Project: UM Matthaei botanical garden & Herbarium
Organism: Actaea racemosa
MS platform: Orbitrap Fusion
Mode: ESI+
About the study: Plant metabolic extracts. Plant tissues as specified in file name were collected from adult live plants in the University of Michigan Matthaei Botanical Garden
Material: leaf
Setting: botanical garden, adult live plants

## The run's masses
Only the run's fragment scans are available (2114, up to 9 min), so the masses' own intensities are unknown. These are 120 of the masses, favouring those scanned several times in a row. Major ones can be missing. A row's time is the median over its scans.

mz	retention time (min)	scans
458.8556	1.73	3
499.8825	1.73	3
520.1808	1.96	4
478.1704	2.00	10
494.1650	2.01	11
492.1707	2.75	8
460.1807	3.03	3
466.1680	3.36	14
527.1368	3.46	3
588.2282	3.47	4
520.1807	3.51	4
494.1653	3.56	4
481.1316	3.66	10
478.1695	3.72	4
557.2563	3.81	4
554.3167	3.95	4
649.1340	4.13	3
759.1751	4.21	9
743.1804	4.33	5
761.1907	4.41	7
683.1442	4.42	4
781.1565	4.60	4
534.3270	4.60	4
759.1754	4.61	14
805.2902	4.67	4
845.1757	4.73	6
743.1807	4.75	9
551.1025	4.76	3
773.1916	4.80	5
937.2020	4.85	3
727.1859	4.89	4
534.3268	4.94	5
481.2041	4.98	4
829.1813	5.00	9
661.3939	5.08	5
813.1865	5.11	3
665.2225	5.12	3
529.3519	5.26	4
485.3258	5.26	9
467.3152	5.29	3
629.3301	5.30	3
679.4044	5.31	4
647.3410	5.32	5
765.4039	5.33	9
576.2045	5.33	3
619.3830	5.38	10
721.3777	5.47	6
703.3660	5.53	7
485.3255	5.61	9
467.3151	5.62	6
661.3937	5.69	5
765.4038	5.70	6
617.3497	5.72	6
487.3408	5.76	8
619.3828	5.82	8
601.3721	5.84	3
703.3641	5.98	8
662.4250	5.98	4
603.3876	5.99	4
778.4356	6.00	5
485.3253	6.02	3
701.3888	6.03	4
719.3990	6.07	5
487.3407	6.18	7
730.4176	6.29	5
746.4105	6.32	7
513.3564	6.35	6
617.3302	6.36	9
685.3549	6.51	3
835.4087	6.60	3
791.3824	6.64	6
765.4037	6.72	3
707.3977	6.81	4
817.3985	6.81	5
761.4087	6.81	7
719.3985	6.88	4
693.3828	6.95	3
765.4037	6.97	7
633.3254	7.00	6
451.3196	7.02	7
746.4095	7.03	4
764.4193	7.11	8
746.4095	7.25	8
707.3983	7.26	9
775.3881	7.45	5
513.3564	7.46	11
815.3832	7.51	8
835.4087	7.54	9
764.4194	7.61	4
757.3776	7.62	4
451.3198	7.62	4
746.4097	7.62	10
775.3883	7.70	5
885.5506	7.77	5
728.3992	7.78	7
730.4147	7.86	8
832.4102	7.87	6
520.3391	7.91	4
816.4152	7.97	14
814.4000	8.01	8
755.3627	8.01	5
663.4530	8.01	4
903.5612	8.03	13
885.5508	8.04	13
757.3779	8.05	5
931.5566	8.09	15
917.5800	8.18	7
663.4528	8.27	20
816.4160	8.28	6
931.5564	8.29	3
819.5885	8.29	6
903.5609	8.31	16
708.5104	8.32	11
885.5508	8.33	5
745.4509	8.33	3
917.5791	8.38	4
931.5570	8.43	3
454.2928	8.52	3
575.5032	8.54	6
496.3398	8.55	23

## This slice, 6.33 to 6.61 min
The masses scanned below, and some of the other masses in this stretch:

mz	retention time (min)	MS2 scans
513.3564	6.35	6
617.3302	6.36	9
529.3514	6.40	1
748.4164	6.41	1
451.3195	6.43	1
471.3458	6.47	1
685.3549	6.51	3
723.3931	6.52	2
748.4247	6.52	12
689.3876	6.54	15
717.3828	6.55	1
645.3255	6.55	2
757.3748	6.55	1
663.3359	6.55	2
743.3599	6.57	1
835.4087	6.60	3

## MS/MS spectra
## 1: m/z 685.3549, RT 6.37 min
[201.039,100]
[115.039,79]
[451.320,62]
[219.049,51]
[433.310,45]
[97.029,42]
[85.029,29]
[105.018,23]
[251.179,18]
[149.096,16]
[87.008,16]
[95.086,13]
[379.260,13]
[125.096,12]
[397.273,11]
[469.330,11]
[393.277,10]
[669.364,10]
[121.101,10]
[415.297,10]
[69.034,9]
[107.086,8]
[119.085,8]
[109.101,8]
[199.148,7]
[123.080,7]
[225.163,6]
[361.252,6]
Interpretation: Small ions: 119.085 C9H11+, 115.039 C5H7O3+, 109.101 C8H13+, 107.086 C8H11+, 105.018 C3H5O4+, 97.029 C5H5O2+, 95.086 C7H11+, 87.008 C3H3O3+, 85.029 C4H5O2+, 69.034 C4H5O+. Candidate ion formulas, none certain: C31H58O14P+ 0.23; C33H53N2O13+ 0.11.

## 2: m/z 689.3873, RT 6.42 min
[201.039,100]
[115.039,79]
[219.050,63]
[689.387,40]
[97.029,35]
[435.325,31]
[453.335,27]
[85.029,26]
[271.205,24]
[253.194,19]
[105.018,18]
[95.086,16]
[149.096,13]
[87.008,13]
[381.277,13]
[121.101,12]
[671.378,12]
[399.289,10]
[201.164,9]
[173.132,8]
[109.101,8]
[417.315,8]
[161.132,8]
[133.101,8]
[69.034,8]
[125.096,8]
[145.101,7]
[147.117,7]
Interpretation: Tentative composition C38H57O11+.
Peak formulas, by exact mass:
- m/z 69.034 C4H5O+
- m/z 85.029 C4H5O2+
- m/z 87.008 C3H3O3+
- m/z 95.086 C7H11+
- m/z 97.029 C5H5O2+
- m/z 105.018 C3H5O4+
- m/z 109.101 C8H13+
- m/z 115.039 C5H7O3+
- m/z 125.096 C8H13O+
- m/z 133.101 C10H13+
- m/z 145.101 C11H13+
- m/z 147.117 C11H15+
- m/z 149.096 C10H13O+
- m/z 161.132 C12H17+
- m/z 173.132 C13H17+
- m/z 201.039 C8H9O6+
- m/z 201.164 C15H21+
- m/z 219.050 C8H11O7+
- m/z 253.194 C19H25+
- m/z 271.205 C19H27O+
- m/z 399.289 C26H39O3+
- m/z 417.315 C30H41O+
- m/z 435.325 C30H43O2+
- m/z 453.335 C30H45O3+
- m/z 671.378 C38H55O10+ loss of H2O
- m/z 689.387 C38H57O11+ precursor

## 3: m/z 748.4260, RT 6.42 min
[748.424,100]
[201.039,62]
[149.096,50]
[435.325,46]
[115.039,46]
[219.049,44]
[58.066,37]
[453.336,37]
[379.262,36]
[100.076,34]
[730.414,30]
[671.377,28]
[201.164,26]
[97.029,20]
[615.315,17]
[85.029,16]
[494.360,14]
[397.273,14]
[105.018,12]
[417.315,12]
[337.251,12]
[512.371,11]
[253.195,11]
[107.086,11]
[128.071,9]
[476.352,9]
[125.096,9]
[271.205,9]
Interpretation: Tentative composition C40H62NO12+. Another ion of the same compound would help confirm this.
Peak formulas, by exact mass:
- m/z 85.029 C4H5O2+
- m/z 97.029 C5H5O2+
- m/z 105.018 C3H5O4+
- m/z 107.086 C8H11+
- m/z 115.039 C5H7O3+
- m/z 125.096 C8H13O+
- m/z 149.096 C10H13O+
- m/z 201.039 C8H9O6+
- m/z 201.164 C15H21+
- m/z 219.049 C8H11O7+
- m/z 253.195 C19H25+
- m/z 271.205 C19H27O+
- m/z 337.251 C24H33O+
- m/z 379.262 C26H35O2+
- m/z 397.273 C26H37O3+
- m/z 417.315 C30H41O+
- m/z 435.325 C30H43O2+
- m/z 453.336 C30H45O3+
- m/z 476.352 C32H46NO2+
- m/z 494.360 C29H50O6+•
- m/z 615.315 C34H47O10+
- m/z 671.377 C38H55O10+ loss of C2H7NO2
- m/z 730.414 C40H60NO11+ loss of H2O
- m/z 748.424 C40H62NO12+ precursor

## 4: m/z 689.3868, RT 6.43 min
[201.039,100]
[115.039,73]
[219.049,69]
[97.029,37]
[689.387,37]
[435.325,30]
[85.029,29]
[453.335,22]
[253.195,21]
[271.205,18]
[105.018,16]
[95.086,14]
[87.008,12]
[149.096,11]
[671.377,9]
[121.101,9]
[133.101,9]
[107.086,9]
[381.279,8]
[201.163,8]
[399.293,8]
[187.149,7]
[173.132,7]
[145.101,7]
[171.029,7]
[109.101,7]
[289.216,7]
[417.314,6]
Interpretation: Tentative composition C38H57O11+.
Peak formulas, by exact mass:
- m/z 85.029 C4H5O2+
- m/z 87.008 C3H3O3+
- m/z 95.086 C7H11+
- m/z 97.029 C5H5O2+
- m/z 105.018 C3H5O4+
- m/z 107.086 C8H11+
- m/z 109.101 C8H13+
- m/z 115.039 C5H7O3+
- m/z 133.101 C10H13+
- m/z 145.101 C11H13+
- m/z 149.096 C10H13O+
- m/z 171.029 C7H7O5+
- m/z 173.132 C13H17+
- m/z 187.149 C14H19+
- m/z 201.039 C8H9O6+
- m/z 219.049 C8H11O7+
- m/z 253.195 C19H25+
- m/z 271.205 C19H27O+
- m/z 289.216 C19H29O2+
- m/z 381.279 C26H37O2+
- m/z 417.314 C30H41O+
- m/z 435.325 C30H43O2+
- m/z 453.335 C30H45O3+
- m/z 671.377 C38H55O10+ loss of H2O
- m/z 689.387 C38H57O11+ precursor

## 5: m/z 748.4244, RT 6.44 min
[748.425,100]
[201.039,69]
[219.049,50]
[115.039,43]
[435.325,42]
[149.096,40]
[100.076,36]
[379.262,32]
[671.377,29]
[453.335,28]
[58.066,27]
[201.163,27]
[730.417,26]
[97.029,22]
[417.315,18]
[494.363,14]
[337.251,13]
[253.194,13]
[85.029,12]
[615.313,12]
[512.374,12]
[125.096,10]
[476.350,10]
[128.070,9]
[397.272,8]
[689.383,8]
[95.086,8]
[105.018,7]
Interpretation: Mass differences fit H2O to 730.417. Candidate ion formulas, none certain: C38H63NNaO12+ 0.53; C40H62NO12+ 0.44. If right, neutral C38H63NO12, [M+Na]+. Assuming C38H63NNaO12+: fragment formulas: 730.417 C38H61NNaO11+, 615.313 C32H48NaO10+, 512.374 C32H50NO4+, 476.350 C30H47NNaO2+, 417.315 C28H42NaO+, 397.272 C24H38NaO3+, 337.251 C22H34NaO+, 253.194 C19H25+, 219.049 C8H11O7+, 201.163 C15H21+, 201.039 C8H9O6+, 149.096 C10H13O+, 128.070 C6H10NO2+, 125.096 C8H13O+, 115.039 C5H7O3+, 105.018 C3H5O4+, 100.076 C5H10NO+, 97.029 C5H5O2+, 95.086 C7H11+, 85.029 C4H5O2+, 58.066 C3H8N+.

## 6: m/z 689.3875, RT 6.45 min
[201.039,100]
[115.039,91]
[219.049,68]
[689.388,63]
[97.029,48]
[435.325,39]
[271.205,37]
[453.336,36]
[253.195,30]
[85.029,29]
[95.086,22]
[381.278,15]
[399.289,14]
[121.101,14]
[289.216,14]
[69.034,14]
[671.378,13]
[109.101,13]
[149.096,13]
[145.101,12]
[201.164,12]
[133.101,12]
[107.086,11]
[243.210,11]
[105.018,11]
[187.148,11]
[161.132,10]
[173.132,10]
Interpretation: Tentative composition C38H57O11+.
Peak formulas, by exact mass:
- m/z 69.034 C4H5O+
- m/z 85.029 C4H5O2+
- m/z 95.086 C7H11+
- m/z 97.029 C5H5O2+
- m/z 105.018 C3H5O4+
- m/z 107.086 C8H11+
- m/z 109.101 C8H13+
- m/z 115.039 C5H7O3+
- m/z 133.101 C10H13+
- m/z 145.101 C11H13+
- m/z 149.096 C10H13O+
- m/z 161.132 C12H17+
- m/z 173.132 C13H17+
- m/z 187.148 C14H19+
- m/z 201.039 C8H9O6+
- m/z 201.164 C15H21+
- m/z 219.049 C8H11O7+
- m/z 243.210 C18H27+
- m/z 253.195 C19H25+
- m/z 271.205 C19H27O+
- m/z 289.216 C19H29O2+
- m/z 381.278 C26H37O2+
- m/z 399.289 C26H39O3+
- m/z 435.325 C30H43O2+
- m/z 453.336 C30H45O3+
- m/z 671.378 C38H55O10+ loss of H2O
- m/z 689.388 C38H57O11+ precursor

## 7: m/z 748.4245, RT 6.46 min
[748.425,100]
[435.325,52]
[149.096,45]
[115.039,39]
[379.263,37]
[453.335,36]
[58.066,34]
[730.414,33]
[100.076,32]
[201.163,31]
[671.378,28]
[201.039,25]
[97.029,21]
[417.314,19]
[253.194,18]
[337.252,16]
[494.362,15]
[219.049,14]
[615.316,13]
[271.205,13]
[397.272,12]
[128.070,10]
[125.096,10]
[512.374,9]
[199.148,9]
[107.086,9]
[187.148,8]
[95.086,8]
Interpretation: Mass differences fit H2O to 730.414. Candidate ion formulas, none certain: C33H67NO15P+ 0.67; C40H62NO12+ 0.21. Assuming C33H67NO15P+: peaks explained: 730.414 C33H65NO14P+, 671.378 C31H60O13P+, 615.316 C27H52O13P+, 512.374 C25H55NO7P+, 494.362 C25H53NO6P+, 453.335 C23H50O6P+, 435.325 C23H48O5P+, 417.314 C23H46O4P+, 271.205 C19H27O+, 253.194 C19H25+, 219.049 C8H11O7+, 201.163 C15H21+, 201.039 C8H9O6+, 199.148 C15H19+, 187.148 C14H19+, 149.096 C10H13O+, 128.070 C6H10NO2+, 125.096 C8H13O+, 115.039 C5H7O3+, 107.086 C8H11+, 100.076 C5H10NO+, 97.029 C5H5O2+, 95.086 C7H11+, 58.066 C3H8N+.

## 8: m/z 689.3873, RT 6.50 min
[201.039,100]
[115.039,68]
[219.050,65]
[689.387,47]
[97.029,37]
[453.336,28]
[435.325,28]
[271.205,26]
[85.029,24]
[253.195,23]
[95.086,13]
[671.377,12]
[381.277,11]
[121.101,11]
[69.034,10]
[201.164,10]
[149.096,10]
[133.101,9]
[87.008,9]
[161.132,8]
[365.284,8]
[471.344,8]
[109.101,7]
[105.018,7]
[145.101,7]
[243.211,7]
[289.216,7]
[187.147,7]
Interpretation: Tentative composition C38H57O11+.
Peak formulas, by exact mass:
- m/z 69.034 C4H5O+
- m/z 85.029 C4H5O2+
- m/z 87.008 C3H3O3+
- m/z 95.086 C7H11+
- m/z 97.029 C5H5O2+
- m/z 105.018 C3H5O4+
- m/z 109.101 C8H13+
- m/z 115.039 C5H7O3+
- m/z 133.101 C10H13+
- m/z 145.101 C11H13+
- m/z 149.096 C10H13O+
- m/z 161.132 C12H17+
- m/z 201.039 C8H9O6+
- m/z 201.164 C15H21+
- m/z 219.050 C8H11O7+
- m/z 243.211 C18H27+
- m/z 253.195 C19H25+
- m/z 271.205 C19H27O+
- m/z 289.216 C19H29O2+
- m/z 365.284 C26H37O+
- m/z 435.325 C30H43O2+
- m/z 453.336 C30H45O3+
- m/z 671.377 C38H55O10+ loss of H2O
- m/z 689.387 C38H57O11+ precursor

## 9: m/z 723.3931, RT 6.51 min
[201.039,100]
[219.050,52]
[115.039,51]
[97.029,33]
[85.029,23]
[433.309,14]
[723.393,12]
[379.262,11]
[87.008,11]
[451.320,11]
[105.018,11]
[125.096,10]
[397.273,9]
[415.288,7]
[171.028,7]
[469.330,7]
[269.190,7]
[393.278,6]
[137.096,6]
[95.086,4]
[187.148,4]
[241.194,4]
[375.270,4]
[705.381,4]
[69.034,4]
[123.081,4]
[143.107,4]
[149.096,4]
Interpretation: Ion C38H59O13+, likely [M+H]+ of C38H58O13; structure open. Class: Steroids and steroid derivatives.
Peak formulas, by exact mass:
- m/z 69.034 C4H5O+
- m/z 85.029 C4H5O2+
- m/z 87.008 C3H3O3+
- m/z 95.086 C7H11+
- m/z 97.029 C5H5O2+
- m/z 105.018 C3H5O4+
- m/z 115.039 C5H7O3+
- m/z 125.096 C8H13O+
- m/z 137.096 C9H13O+
- m/z 171.028 C7H7O5+
- m/z 187.148 C14H19+
- m/z 201.039 C8H9O6+
- m/z 219.050 C8H11O7+
- m/z 241.194 C18H25+
- m/z 269.190 C19H25O+
- m/z 375.270 C27H35O+
- m/z 379.262 C26H35O2+
- m/z 393.278 C27H37O2+
- m/z 397.273 C26H37O3+
- m/z 433.309 C30H41O2+
- m/z 451.320 C30H43O3+
- m/z 469.330 C30H45O4+
- m/z 705.381 C38H57O12+ loss of H2O
- m/z 723.393 C38H59O13+ precursor

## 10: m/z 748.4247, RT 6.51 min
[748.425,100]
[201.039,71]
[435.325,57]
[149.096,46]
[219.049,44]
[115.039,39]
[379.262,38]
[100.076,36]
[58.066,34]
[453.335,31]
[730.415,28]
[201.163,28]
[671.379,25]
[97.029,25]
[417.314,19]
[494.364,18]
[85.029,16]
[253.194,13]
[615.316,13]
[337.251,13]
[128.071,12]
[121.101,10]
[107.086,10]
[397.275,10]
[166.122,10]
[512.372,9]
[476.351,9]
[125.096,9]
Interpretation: Mass differences fit H2O to 730.415. Candidate ion formulas, none certain: C38H63NNaO12+ 0.50; C40H62NO12+ 0.46. If right, neutral C38H63NO12, [M+Na]+. Assuming C38H63NNaO12+: fragments: 730.415 C38H61NNaO11+, 615.316 C32H48NaO10+, 494.364 C32H48NO3+, 476.351 C30H47NNaO2+, 417.314 C28H42NaO+, 397.275 C26H37O3+, 337.251 C22H34NaO+, 219.049 C8H11O7+, 201.163 C15H21+, 201.039 C8H9O6+, 166.122 C10H16NO+, 149.096 C10H13O+, 128.071 C6H10NO2+, 125.096 C8H13O+, 115.039 C5H7O3+, 107.086 C8H11+, 100.076 C5H10NO+, 97.029 C5H5O2+, 85.029 C4H5O2+, 58.066 C3H8N+.

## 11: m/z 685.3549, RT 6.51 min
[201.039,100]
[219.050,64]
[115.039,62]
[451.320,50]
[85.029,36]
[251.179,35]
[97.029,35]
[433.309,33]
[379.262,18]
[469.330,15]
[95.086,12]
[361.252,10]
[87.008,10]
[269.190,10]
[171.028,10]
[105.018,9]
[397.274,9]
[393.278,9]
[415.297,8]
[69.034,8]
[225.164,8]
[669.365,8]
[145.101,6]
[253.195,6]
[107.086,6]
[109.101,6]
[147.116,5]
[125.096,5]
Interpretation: Tentative composition C36H54NaO11+. Another ion of the same compound would help confirm this.
Peak formulas, by exact mass:
- m/z 69.034 C4H5O+
- m/z 85.029 C4H5O2+
- m/z 87.008 C3H3O3+
- m/z 95.086 C7H11+
- m/z 97.029 C5H5O2+
- m/z 105.018 C3H5O4+
- m/z 107.086 C8H11+
- m/z 109.101 C8H13+
- m/z 115.039 C5H7O3+
- m/z 125.096 C8H13O+
- m/z 145.101 C11H13+
- m/z 147.116 C11H15+
- m/z 171.028 C7H7O5+
- m/z 201.039 C8H9O6+
- m/z 219.050 C8H11O7+
- m/z 225.164 C17H21+
- m/z 251.179 C19H23+
- m/z 253.195 C19H25+
- m/z 269.190 C19H25O+
- m/z 361.252 C24H34NaO+
- m/z 415.297 C28H40NaO+

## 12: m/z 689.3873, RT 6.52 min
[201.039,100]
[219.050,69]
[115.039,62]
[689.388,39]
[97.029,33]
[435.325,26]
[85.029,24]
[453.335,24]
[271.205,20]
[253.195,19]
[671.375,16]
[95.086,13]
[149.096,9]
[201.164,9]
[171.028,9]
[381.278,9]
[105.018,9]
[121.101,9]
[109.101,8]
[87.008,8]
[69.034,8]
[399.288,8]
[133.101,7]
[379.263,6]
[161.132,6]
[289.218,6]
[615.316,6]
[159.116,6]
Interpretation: Tentative composition C38H57O11+.
Peak formulas, by exact mass:
- m/z 69.034 C4H5O+
- m/z 85.029 C4H5O2+
- m/z 87.008 C3H3O3+
- m/z 95.086 C7H11+
- m/z 97.029 C5H5O2+
- m/z 105.018 C3H5O4+
- m/z 109.101 C8H13+
- m/z 115.039 C5H7O3+
- m/z 133.101 C10H13+
- m/z 149.096 C10H13O+
- m/z 159.116 C12H15+
- m/z 161.132 C12H17+
- m/z 171.028 C7H7O5+
- m/z 201.039 C8H9O6+
- m/z 201.164 C15H21+
- m/z 219.050 C8H11O7+
- m/z 253.195 C19H25+
- m/z 271.205 C19H27O+
- m/z 289.218 C19H29O2+
- m/z 379.263 C26H35O2+
- m/z 381.278 C26H37O2+
- m/z 399.288 C26H39O3+
- m/z 435.325 C30H43O2+
- m/z 453.335 C30H45O3+
- m/z 615.316 C34H47O10+ loss of C4H10O
- m/z 689.388 C38H57O11+ precursor

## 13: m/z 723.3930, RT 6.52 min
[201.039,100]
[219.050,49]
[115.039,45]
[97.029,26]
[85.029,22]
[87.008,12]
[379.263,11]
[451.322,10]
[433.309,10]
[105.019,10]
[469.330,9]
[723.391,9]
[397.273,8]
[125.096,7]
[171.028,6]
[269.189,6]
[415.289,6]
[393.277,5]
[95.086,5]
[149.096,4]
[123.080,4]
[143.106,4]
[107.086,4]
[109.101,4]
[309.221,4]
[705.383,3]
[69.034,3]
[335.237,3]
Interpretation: Ion C38H59O13+, likely [M+H]+ of C38H58O13; structure open. Class: Steroids and steroid derivatives.
Peak formulas, by exact mass:
- m/z 85.029 C4H5O2+
- m/z 87.008 C3H3O3+
- m/z 95.086 C7H11+
- m/z 97.029 C5H5O2+
- m/z 105.019 C3H5O4+
- m/z 115.039 C5H7O3+
- m/z 125.096 C8H13O+
- m/z 149.096 C10H13O+
- m/z 171.028 C7H7O5+
- m/z 201.039 C8H9O6+
- m/z 219.050 C8H11O7+
- m/z 269.189 C19H25O+
- m/z 379.263 C26H35O2+
- m/z 397.273 C26H37O3+
- m/z 433.309 C30H41O2+
- m/z 451.322 C30H43O3+
- m/z 469.330 C30H45O4+
- m/z 723.391 C38H59O13+ precursor

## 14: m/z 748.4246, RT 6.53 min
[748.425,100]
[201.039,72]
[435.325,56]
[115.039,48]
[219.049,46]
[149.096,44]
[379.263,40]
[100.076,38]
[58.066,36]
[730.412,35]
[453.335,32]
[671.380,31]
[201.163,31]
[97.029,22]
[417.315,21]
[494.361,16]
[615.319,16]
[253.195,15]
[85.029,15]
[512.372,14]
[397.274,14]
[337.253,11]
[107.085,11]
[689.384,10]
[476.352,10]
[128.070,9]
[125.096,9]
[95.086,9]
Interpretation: Tentative composition C40H62NO12+. Another ion of the same compound would help confirm this.
Peak formulas, by exact mass:
- m/z 85.029 C4H5O2+
- m/z 95.086 C7H11+
- m/z 97.029 C5H5O2+
- m/z 107.085 C8H11+
- m/z 115.039 C5H7O3+
- m/z 125.096 C8H13O+
- m/z 149.096 C10H13O+
- m/z 201.039 C8H9O6+
- m/z 201.163 C15H21+
- m/z 219.049 C8H11O7+
- m/z 253.195 C19H25+
- m/z 337.253 C24H33O+
- m/z 379.263 C26H35O2+
- m/z 397.274 C26H37O3+
- m/z 417.315 C30H41O+
- m/z 435.325 C30H43O2+
- m/z 453.335 C30H45O3+
- m/z 476.352 C32H46NO2+
- m/z 494.361 C32H48NO3+
- m/z 512.372 C32H50NO4+
- m/z 615.319 C34H47O10+
- m/z 671.380 C38H55O10+ loss of C2H7NO2
- m/z 748.425 C40H62NO12+ precursor

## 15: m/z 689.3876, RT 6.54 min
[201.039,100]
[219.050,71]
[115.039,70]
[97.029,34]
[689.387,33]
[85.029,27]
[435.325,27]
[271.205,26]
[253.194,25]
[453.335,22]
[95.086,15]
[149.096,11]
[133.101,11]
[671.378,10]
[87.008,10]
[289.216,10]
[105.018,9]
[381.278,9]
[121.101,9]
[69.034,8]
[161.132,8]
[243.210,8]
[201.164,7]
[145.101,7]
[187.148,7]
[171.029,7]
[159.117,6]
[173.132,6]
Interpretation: Tentative composition C38H57O11+.
Peak formulas, by exact mass:
- m/z 69.034 C4H5O+
- m/z 85.029 C4H5O2+
- m/z 87.008 C3H3O3+
- m/z 95.086 C7H11+
- m/z 97.029 C5H5O2+
- m/z 105.018 C3H5O4+
- m/z 115.039 C5H7O3+
- m/z 133.101 C10H13+
- m/z 145.101 C11H13+
- m/z 149.096 C10H13O+
- m/z 159.117 C12H15+
- m/z 161.132 C12H17+
- m/z 171.029 C7H7O5+
- m/z 173.132 C13H17+
- m/z 187.148 C14H19+
- m/z 201.039 C8H9O6+
- m/z 201.164 C15H21+
- m/z 219.050 C8H11O7+
- m/z 243.210 C18H27+
- m/z 253.194 C19H25+
- m/z 271.205 C19H27O+
- m/z 289.216 C19H29O2+
- m/z 381.278 C26H37O2+
- m/z 435.325 C30H43O2+
- m/z 453.335 C30H45O3+
- m/z 671.378 C38H55O10+ loss of H2O
- m/z 689.387 C38H57O11+ precursor

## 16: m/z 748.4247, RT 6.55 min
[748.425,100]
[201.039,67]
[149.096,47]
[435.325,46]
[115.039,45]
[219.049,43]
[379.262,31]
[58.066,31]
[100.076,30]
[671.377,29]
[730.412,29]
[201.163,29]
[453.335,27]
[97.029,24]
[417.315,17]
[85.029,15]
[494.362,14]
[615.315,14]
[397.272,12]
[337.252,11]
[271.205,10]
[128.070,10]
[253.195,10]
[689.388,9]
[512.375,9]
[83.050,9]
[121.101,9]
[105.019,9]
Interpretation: Tentative composition C40H62NO12+. Another ion of the same compound would help confirm this.
Peak formulas, by exact mass:
- m/z 83.050 C5H7O+
- m/z 85.029 C4H5O2+
- m/z 97.029 C5H5O2+
- m/z 105.019 C3H5O4+
- m/z 115.039 C5H7O3+
- m/z 149.096 C10H13O+
- m/z 201.039 C8H9O6+
- m/z 201.163 C15H21+
- m/z 219.049 C8H11O7+
- m/z 253.195 C19H25+
- m/z 271.205 C19H27O+
- m/z 337.252 C24H33O+
- m/z 379.262 C26H35O2+
- m/z 417.315 C30H41O+
- m/z 435.325 C30H43O2+
- m/z 453.335 C30H45O3+
- m/z 494.362 C32H48NO3+
- m/z 512.375 C32H50NO4+
- m/z 615.315 C34H47O10+
- m/z 671.377 C38H55O10+ loss of C2H7NO2
- m/z 689.388 C38H57O11+ loss of C2H5NO
- m/z 748.425 C40H62NO12+ precursor

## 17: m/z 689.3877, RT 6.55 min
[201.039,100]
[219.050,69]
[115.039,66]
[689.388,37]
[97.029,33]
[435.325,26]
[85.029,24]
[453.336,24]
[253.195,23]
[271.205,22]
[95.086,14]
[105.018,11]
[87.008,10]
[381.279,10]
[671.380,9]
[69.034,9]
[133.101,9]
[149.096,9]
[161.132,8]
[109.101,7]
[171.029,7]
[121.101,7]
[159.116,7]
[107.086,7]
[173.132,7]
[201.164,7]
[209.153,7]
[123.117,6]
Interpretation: Tentative composition C38H57O11+.
Peak formulas, by exact mass:
- m/z 69.034 C4H5O+
- m/z 85.029 C4H5O2+
- m/z 87.008 C3H3O3+
- m/z 95.086 C7H11+
- m/z 97.029 C5H5O2+
- m/z 105.018 C3H5O4+
- m/z 107.086 C8H11+
- m/z 109.101 C8H13+
- m/z 115.039 C5H7O3+
- m/z 123.117 C9H15+
- m/z 133.101 C10H13+
- m/z 149.096 C10H13O+
- m/z 159.116 C12H15+
- m/z 161.132 C12H17+
- m/z 171.029 C7H7O5+
- m/z 173.132 C13H17+
- m/z 201.039 C8H9O6+
- m/z 201.164 C15H21+
- m/z 209.153 C13H21O2+
- m/z 219.050 C8H11O7+
- m/z 253.195 C19H25+
- m/z 271.205 C19H27O+
- m/z 381.279 C26H37O2+
- m/z 435.325 C30H43O2+
- m/z 453.336 C30H45O3+
- m/z 671.380 C38H55O10+ loss of H2O
- m/z 689.388 C38H57O11+ precursor

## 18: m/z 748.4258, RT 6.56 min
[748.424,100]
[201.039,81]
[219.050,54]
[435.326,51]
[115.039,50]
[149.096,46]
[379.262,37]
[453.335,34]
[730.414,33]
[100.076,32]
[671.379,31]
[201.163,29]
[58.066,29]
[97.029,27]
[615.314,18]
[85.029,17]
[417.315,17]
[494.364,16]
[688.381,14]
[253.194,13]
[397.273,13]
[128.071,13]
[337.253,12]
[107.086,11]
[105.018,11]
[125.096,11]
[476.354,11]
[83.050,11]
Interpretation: Tentative composition C40H62NO12+. Another ion of the same compound would help confirm this.
Peak formulas, by exact mass:
- m/z 83.050 C5H7O+
- m/z 85.029 C4H5O2+
- m/z 97.029 C5H5O2+
- m/z 105.018 C3H5O4+
- m/z 107.086 C8H11+
- m/z 115.039 C5H7O3+
- m/z 125.096 C8H13O+
- m/z 149.096 C10H13O+
- m/z 201.039 C8H9O6+
- m/z 201.163 C15H21+
- m/z 219.050 C8H11O7+
- m/z 337.253 C24H33O+
- m/z 379.262 C26H35O2+
- m/z 397.273 C26H37O3+
- m/z 417.315 C30H41O+
- m/z 435.326 C30H43O2+
- m/z 453.335 C30H45O3+
- m/z 476.354 C32H46NO2+
- m/z 494.364 C32H48NO3+
- m/z 615.314 C34H47O10+
- m/z 671.379 C38H55O10+ loss of C2H7NO2
- m/z 688.381 C38H56O11+•
- m/z 730.414 C40H60NO11+ loss of H2O
- m/z 748.424 C40H62NO12+ precursor

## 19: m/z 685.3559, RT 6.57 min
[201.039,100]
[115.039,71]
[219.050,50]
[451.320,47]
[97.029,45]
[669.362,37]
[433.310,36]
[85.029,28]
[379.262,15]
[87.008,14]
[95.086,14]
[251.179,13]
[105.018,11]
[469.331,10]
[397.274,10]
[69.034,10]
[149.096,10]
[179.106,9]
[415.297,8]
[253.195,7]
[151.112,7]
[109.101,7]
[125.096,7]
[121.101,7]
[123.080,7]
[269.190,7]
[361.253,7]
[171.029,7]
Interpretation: Tentative composition C36H54NaO11+. Another ion of the same compound would help confirm this.
Peak formulas, by exact mass:
- m/z 69.034 C4H5O+
- m/z 85.029 C4H5O2+
- m/z 87.008 C3H3O3+
- m/z 95.086 C7H11+
- m/z 97.029 C5H5O2+
- m/z 105.018 C3H5O4+
- m/z 109.101 C8H13+
- m/z 115.039 C5H7O3+
- m/z 123.080 C8H11O+
- m/z 125.096 C8H13O+
- m/z 149.096 C10H13O+
- m/z 151.112 C10H15O+
- m/z 171.029 C7H7O5+
- m/z 179.106 C11H15O2+
- m/z 201.039 C8H9O6+
- m/z 219.050 C8H11O7+
- m/z 251.179 C19H23+
- m/z 253.195 C19H25+
- m/z 269.190 C19H25O+
- m/z 361.253 C26H33O+
- m/z 415.297 C28H40NaO+

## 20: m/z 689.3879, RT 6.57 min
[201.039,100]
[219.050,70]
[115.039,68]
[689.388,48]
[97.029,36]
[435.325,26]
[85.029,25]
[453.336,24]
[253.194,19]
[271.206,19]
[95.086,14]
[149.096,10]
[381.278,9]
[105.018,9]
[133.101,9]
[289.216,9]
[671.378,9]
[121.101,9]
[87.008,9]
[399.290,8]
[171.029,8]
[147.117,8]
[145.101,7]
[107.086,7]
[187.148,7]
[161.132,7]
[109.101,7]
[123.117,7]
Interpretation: Tentative composition C38H57O11+.
Peak formulas, by exact mass:
- m/z 85.029 C4H5O2+
- m/z 87.008 C3H3O3+
- m/z 95.086 C7H11+
- m/z 97.029 C5H5O2+
- m/z 105.018 C3H5O4+
- m/z 107.086 C8H11+
- m/z 109.101 C8H13+
- m/z 115.039 C5H7O3+
- m/z 123.117 C9H15+
- m/z 133.101 C10H13+
- m/z 145.101 C11H13+
- m/z 147.117 C11H15+
- m/z 149.096 C10H13O+
- m/z 161.132 C12H17+
- m/z 171.029 C7H7O5+
- m/z 187.148 C14H19+
- m/z 201.039 C8H9O6+
- m/z 219.050 C8H11O7+
- m/z 253.194 C19H25+
- m/z 271.206 C19H27O+
- m/z 289.216 C19H29O2+
- m/z 381.278 C26H37O2+
- m/z 399.290 C26H39O3+
- m/z 435.325 C30H43O2+
- m/z 453.336 C30H45O3+
- m/z 671.378 C38H55O10+ loss of H2O
- m/z 689.388 C38H57O11+ precursor

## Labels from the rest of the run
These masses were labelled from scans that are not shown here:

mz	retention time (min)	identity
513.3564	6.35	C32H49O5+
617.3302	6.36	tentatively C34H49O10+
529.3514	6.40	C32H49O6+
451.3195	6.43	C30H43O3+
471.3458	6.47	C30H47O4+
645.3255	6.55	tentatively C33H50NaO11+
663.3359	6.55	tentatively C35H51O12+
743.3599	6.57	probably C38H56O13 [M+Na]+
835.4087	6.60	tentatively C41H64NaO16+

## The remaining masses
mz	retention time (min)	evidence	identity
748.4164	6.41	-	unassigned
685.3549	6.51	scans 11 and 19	tentatively C36H54NaO11+
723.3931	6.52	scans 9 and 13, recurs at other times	probably C38H58O13 [M+H]+ (perhaps background, or a peak's tail)
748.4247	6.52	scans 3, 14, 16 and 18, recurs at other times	tentatively C40H62NO12+ (perhaps background, or a peak's tail)
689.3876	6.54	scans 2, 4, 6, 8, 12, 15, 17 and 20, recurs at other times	tentatively C38H57O11+ (perhaps background, or a peak's tail)
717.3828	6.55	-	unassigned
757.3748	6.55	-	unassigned